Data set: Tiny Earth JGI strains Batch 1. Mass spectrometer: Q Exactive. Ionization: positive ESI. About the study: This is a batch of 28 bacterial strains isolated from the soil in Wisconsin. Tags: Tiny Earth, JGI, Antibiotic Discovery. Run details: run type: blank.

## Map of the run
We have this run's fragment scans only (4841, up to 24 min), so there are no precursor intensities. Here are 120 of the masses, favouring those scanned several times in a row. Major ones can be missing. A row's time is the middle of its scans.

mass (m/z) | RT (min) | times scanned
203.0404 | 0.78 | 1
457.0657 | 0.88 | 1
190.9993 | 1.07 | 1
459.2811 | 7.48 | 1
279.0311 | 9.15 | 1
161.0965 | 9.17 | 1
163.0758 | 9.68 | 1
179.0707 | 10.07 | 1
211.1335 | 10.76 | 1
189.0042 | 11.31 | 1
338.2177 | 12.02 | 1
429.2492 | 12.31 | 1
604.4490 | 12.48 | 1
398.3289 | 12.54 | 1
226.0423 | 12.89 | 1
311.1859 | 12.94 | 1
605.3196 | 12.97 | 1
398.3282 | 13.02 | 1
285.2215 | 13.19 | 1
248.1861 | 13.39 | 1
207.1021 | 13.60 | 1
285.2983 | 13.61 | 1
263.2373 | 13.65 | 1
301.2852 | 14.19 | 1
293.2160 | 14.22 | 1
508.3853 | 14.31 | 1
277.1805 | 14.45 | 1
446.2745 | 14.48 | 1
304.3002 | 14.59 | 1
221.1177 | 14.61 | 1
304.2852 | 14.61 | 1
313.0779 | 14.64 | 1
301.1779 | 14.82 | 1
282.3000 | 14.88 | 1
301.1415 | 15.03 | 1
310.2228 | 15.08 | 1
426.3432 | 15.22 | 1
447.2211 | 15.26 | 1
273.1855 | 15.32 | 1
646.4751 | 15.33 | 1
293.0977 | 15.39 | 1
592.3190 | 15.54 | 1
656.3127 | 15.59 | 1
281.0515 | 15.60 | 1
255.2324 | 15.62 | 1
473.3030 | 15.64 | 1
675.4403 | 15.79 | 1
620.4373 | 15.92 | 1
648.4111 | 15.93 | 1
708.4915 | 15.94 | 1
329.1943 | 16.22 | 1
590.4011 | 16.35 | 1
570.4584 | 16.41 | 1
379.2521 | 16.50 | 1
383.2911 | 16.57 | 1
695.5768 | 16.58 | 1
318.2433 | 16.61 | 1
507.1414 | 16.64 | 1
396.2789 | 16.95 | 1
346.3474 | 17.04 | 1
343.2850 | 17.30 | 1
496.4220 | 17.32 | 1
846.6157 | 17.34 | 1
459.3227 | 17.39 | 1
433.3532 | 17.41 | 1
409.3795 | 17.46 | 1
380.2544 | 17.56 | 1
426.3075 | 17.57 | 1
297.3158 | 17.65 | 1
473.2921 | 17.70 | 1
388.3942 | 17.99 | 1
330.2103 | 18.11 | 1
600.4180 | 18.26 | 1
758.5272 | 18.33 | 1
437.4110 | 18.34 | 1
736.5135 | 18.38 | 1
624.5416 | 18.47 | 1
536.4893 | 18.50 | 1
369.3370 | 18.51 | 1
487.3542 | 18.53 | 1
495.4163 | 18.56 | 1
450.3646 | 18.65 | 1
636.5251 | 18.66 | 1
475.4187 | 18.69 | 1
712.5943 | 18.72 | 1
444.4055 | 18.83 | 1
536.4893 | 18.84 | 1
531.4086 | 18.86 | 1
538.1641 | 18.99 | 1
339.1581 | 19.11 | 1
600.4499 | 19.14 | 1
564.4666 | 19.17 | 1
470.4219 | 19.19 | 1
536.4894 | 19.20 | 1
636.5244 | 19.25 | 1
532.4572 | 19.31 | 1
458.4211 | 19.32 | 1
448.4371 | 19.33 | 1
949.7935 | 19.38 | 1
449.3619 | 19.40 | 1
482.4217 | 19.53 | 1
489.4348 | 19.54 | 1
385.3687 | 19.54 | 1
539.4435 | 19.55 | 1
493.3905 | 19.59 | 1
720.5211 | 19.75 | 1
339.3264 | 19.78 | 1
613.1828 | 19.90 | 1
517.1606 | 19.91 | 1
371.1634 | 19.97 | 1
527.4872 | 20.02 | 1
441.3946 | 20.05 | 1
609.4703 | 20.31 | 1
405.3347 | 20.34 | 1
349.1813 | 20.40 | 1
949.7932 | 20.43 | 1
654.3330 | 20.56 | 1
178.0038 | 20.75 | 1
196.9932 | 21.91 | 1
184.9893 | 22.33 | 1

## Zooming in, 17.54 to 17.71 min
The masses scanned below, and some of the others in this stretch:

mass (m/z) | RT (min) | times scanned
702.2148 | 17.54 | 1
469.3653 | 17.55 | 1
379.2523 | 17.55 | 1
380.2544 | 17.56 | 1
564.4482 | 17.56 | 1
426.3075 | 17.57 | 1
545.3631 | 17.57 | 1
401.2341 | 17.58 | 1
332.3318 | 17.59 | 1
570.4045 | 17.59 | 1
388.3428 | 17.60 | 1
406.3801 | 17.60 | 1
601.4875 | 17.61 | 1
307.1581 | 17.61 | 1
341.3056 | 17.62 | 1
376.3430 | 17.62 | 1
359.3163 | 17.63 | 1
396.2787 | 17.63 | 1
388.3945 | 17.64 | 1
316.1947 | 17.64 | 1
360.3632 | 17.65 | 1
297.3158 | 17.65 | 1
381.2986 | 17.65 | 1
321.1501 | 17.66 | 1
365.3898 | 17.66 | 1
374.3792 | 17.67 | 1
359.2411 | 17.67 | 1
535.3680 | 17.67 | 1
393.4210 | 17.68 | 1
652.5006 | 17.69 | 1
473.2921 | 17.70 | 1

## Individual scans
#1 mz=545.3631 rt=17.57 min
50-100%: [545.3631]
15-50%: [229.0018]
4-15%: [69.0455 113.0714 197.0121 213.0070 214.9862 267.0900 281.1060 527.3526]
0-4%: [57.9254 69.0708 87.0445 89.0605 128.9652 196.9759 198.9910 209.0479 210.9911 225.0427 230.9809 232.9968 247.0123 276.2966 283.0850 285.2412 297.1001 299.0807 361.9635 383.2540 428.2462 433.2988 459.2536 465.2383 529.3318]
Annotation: Mass differences fit H2O to 527.3526. Small ions: 113.0714 C5H9N2O+, 69.0455 C3H5N2+. Formula: undetermined. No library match.

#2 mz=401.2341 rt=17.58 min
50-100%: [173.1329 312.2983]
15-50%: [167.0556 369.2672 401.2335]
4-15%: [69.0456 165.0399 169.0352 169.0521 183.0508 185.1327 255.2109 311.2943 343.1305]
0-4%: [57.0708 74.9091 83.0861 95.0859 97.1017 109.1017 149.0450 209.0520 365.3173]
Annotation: Small ions: 173.1329 C13H17+, 69.0456 C3H5N2+. Formula: undetermined. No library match.

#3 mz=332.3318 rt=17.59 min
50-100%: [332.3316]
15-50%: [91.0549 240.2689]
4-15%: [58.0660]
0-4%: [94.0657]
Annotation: Benzyl-dimethyl-tetradecylammonium, CCCCCCCCCCCCCC[N+](C)(C)Cc1ccccc1 or a close isomer (C23H42N, [M]+). Estimated probability 0.97. Class: Benzene and substituted derivatives.
Assigned peaks: 332.3316: C23H42N+ precursor; 240.2689: C16H34N+ loss of C7H8; 94.0657: C6H8N+; 91.0549: C7H7+; 58.0660: C3H8N+

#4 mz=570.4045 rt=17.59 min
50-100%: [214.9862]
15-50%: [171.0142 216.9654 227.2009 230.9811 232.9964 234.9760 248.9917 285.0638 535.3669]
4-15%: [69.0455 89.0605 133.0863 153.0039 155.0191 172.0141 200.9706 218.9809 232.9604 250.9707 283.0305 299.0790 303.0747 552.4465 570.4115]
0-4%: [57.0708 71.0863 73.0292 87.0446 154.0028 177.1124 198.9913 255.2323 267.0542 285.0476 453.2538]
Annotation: Small ions: 133.0863 C6H13O3+, 89.0605 C4H9O2+, 69.0455 C3H5N2+. Formula: undetermined. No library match.

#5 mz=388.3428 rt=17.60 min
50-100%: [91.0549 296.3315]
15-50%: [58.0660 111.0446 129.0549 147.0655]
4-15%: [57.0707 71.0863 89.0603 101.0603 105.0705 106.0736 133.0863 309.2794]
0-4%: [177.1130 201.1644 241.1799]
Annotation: The ion is C22H46NO4+. Estimated probability 0.96. Class: Fatty Acyls.
Assigned peaks: 309.2794: C20H37O2+; 296.3315: C20H42N+ loss of C2H4O4; 147.0655: C6H11O4+; 129.0549: C6H9O3+; 111.0446: C6H7O2+; 105.0705: C8H9+; 101.0603: C5H9O2+; 91.0549: C7H7+; 71.0863: C5H11+; 57.0707: C4H9+

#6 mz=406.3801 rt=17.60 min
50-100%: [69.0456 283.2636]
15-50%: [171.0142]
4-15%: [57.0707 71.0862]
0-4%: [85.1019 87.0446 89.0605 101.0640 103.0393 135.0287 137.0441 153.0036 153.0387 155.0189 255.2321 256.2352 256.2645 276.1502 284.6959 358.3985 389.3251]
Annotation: Ion formula probably C25H48N3O+. Estimated probability 0.76.
Assigned peaks: 71.0862: C5H11+; 69.0456: C3H5N2+; 57.0707: C4H9+

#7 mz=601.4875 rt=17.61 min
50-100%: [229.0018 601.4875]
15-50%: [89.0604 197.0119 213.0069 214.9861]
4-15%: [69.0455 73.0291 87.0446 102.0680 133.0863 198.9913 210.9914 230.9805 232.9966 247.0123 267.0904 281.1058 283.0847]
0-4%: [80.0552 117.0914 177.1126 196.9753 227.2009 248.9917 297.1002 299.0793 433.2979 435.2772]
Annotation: Small ions: 133.0863 C6H13O3+, 89.0604 C4H9O2+, 87.0446 C4H7O2+, 73.0291 C3H5O2+, 69.0455 C3H5N2+. Formula: undetermined. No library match.

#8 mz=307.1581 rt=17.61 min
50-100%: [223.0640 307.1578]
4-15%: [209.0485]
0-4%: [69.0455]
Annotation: Reads as siloxane background ion. Estimated probability 0.95.

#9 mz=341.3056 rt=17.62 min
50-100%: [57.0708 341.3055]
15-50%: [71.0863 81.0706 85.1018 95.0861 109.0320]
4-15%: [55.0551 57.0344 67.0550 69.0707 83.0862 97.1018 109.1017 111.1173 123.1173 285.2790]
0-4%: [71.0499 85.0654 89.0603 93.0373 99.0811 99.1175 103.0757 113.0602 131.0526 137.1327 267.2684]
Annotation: The ion is C21H41O3+. Estimated probability 1.00.
Assigned peaks: 341.3055: C21H41O3+ precursor; 137.1327: C10H17+; 123.1173: C9H15+; 113.0602: C6H9O2+; 111.1173: C8H15+; 109.1017: C8H13+; 103.0757: C5H11O2+; 97.1018: C7H13+; 95.0861: C7H11+; 85.1018: C6H13+; 85.0654: C5H9O+; 83.0862: C6H11+; 81.0706: C6H9+; 71.0863: C5H11+; 71.0499: C4H7O+; 69.0707: C5H9+; 67.0550: C5H7+; 57.0708: C4H9+; 57.0344: C3H5O+; 55.0551: C4H7+

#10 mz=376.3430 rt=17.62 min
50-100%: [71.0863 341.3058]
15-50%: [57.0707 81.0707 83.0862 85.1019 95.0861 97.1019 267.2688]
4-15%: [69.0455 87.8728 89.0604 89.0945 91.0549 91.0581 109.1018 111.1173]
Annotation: Likely the lipid MG 18:0 (C21H42O4, [M+NH4]+). Estimated probability 0.70.
Assigned peaks: 341.3058: C21H41O3+ loss of H2O + NH3; 267.2688: C18H35O+; 111.1173: C8H15+; 109.1018: C8H13+; 97.1019: C7H13+; 95.0861: C7H11+; 91.0549: C7H7+; 85.1019: C6H13+; 83.0862: C6H11+; 81.0707: C6H9+; 71.0863: C5H11+; 57.0707: C4H9+

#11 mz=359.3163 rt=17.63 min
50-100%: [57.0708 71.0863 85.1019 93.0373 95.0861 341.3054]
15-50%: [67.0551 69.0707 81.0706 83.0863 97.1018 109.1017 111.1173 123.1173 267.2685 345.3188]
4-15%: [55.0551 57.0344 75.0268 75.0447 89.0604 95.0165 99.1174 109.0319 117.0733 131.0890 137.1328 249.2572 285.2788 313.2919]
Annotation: Appears at about the same time as scan 10, and the two masses fit one molecule, C21H42O4, as [M+NH4]+ there and [M+H]+ here. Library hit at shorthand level: MG 18:0 | C21H42O4 | [M+H]+.
Assigned peaks: 341.3054: C21H41O3+ loss of H2O; 267.2685: C18H35O+ loss of C3H8O3; 137.1328: C10H17+; 123.1173: C9H15+; 111.1173: C8H15+; 109.1017: C8H13+; 99.1174: C7H15+; 97.1018: C7H13+; 95.0861: C7H11+; 85.1019: C6H13+; 83.0863: C6H11+; 81.0706: C6H9+; 75.0447: C3H7O2+; 71.0863: C5H11+; 69.0707: C5H9+; 67.0551: C5H7+; 57.0708: C4H9+; 57.0344: C3H5O+; 55.0551: C4H7+

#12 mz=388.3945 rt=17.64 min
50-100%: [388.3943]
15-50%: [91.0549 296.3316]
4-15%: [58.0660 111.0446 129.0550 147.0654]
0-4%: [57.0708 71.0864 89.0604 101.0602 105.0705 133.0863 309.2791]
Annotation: N-Benzyldimethylstearyl ammonium, CCCCCCCCCCCCCCCCCC[N+](C)(C)Cc1ccccc1 or a close isomer (C27H50N, [M]+). Estimated probability 0.93.
Assigned peaks: 388.3943: C27H50N+ precursor; 296.3316: C20H42N+ loss of C7H8; 105.0705: C8H9+; 91.0549: C7H7+; 71.0864: C5H11+; 58.0660: C3H8N+

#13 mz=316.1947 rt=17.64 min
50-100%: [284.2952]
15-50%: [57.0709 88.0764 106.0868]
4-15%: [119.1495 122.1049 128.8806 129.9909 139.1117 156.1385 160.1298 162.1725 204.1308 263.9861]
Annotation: Small ions: 162.1725 C6H20N5+, 106.0868 C4H12NO2+, 88.0764 C4H10NO+. Formula: undetermined. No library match.

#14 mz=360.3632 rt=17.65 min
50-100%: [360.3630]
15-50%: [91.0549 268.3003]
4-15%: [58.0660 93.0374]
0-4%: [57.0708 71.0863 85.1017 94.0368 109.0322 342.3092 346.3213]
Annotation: Cetalkonium, CCCCCCCCCCCCCCCC[N+](C)(C)Cc1ccccc1 or a close isomer (C25H46N, [M]+). Estimated probability 0.95.
Assigned peaks: 360.3630: C25H46N+ precursor; 268.3003: C18H38N+ loss of C7H8; 91.0549: C7H7+; 58.0660: C3H8N+; 57.0708: C4H9+

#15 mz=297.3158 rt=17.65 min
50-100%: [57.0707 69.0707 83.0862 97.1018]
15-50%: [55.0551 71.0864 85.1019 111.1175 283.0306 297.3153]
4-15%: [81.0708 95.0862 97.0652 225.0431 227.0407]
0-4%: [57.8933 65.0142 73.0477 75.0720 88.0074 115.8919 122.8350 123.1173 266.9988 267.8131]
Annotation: The ion is C20H41O+. Estimated probability 1.00.
Assigned peaks: 297.3153: C20H41O+ precursor; 111.1175: C8H15+ loss of C12H26O; 97.1018: C7H13+; 95.0862: C7H11+; 85.1019: C6H13+; 83.0862: C6H11+; 81.0708: C6H9+; 71.0864: C5H11+; 69.0707: C5H9+; 57.0707: C4H9+; 55.0551: C4H7+

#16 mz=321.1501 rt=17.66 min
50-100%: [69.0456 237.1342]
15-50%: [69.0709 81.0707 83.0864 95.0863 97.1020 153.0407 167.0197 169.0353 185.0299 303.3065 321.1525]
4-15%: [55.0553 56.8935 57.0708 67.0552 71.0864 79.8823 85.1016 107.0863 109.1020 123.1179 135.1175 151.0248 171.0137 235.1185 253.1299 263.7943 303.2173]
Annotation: Small ions: 135.1175 C10H15+, 123.1179 C9H15+, 109.1020 C8H13+, 107.0863 C8H11+, 97.1020 C7H13+, 95.0863 C7H11+, 85.1016 C6H13+, 83.0864 C6H11+, 81.0707 C6H9+, 71.0864 C5H11+, 69.0456 C3H5N2+. Formula: undetermined. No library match.

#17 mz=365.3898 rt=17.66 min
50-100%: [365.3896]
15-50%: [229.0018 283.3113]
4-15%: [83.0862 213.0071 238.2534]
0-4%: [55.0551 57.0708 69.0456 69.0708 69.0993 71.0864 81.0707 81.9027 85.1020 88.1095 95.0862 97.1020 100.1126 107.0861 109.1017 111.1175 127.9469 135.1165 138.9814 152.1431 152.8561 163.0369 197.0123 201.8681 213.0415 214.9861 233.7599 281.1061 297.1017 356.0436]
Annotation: C24H49N2+; most likely C24H48N2 as [M+H]+. No structure assigned. Estimated probability 0.74.
Assigned peaks: 365.3896: C24H49N2+ precursor; 283.3113: C18H39N2+ loss of C6H10; 238.2534: C16H32N+ loss of C8H17N; 109.1017: C8H13+; 107.0861: C8H11+; 100.1126: C6H14N+; 97.1020: C7H13+; 95.0862: C7H11+; 85.1020: C6H13+; 83.0862: C6H11+; 81.0707: C6H9+; 69.0708: C5H9+; 69.0456: C3H5N2+; 57.0708: C4H9+; 55.0551: C4H7+

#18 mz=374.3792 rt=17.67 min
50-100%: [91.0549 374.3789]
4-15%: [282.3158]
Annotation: The ion is C26H48N+. Estimated probability 1.00. Class: Benzene and substituted derivatives.
Assigned peaks: 374.3789: C26H48N+ precursor; 282.3158: C19H40N+ loss of C7H8; 91.0549: C7H7+
Chance of each structure: benzyl-heptadecyl-dimethylazanium, CCCCCCCCCCCCCCCCC[N+](C)(C)Cc1ccccc1 as [M]+ (0.22); N-benzyl-N-methyloctadecan-1-amine, CCCCCCCCCCCCCCCCCCN(C)Cc1ccccc1 as [M+H]+ (0.08); CCCCCCCCCCCCCCCCCNC(C)Cc1ccccc1 as [M+H]+ (0.05); something else (0.65)

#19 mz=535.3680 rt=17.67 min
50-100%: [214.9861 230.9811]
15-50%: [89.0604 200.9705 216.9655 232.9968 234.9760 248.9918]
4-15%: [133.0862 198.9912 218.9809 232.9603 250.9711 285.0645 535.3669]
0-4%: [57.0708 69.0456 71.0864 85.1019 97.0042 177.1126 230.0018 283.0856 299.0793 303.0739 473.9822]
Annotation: Small ions: 133.0862 C6H13O3+, 89.0604 C4H9O2+. Formula: undetermined. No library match.

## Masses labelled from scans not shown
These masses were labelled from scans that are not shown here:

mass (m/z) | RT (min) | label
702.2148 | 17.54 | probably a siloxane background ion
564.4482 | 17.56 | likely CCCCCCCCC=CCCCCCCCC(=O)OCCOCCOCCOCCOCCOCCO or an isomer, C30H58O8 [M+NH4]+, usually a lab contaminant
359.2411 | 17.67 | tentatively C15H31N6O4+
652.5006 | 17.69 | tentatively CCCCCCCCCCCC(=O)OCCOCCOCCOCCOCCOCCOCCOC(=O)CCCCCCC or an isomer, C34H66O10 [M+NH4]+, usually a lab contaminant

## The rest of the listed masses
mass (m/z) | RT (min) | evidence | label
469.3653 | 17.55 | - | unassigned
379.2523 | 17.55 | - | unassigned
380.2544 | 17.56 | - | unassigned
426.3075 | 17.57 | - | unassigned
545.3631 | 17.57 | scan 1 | unassigned
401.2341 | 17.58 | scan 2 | unassigned
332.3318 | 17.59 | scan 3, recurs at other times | Benzyl-dimethyl-tetradecylammonium or an isomer, C23H42N [M]+, usually a lab contaminant (perhaps background, or a peak's tail)
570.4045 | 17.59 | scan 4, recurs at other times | unassigned (perhaps background, or a peak's tail)
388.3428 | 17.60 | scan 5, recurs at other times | C22H46NO4+ (perhaps background, or a peak's tail)
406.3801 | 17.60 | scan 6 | tentatively C25H48N3O+
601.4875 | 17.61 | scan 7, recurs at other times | unassigned (perhaps background, or a peak's tail)
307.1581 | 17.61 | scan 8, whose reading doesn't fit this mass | unassigned
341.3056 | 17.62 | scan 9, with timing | probably [M+H-H2O]+ of the molecule that gives 359.3163 (putatively MG 18:0)
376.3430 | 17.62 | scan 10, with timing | probably [M+NH4]+ of the molecule that gives 359.3163 (putatively MG 18:0)
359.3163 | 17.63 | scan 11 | putatively MG 18:0, C21H42O4 [M+H]+
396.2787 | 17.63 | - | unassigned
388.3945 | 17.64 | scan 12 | N-Benzyldimethylstearyl ammonium or an isomer, C27H50N [M]+, usually a lab contaminant
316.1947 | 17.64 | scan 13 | unassigned
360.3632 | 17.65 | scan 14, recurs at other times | Cetalkonium or an isomer, C25H46N [M]+, usually a lab contaminant (perhaps background, or a peak's tail)
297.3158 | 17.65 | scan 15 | C20H41O+
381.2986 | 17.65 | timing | probably [M+Na]+ of the molecule that gives 359.3163 (putatively MG 18:0)
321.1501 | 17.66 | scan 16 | unassigned
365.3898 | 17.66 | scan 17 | probably C24H48N2 [M+H]+
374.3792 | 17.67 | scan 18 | C26H48N+
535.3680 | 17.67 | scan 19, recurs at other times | unassigned (perhaps background, or a peak's tail)
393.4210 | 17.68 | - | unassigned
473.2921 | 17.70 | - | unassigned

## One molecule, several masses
- At 17.63 min, 4 masses probably come from one molecule, putatively MG 18:0 (C21H42O4): 359.3163 [M+H]+, 381.2986 [M+Na]+, 376.3430 [M+NH4]+ and 341.3056 [M+H-H2O]+.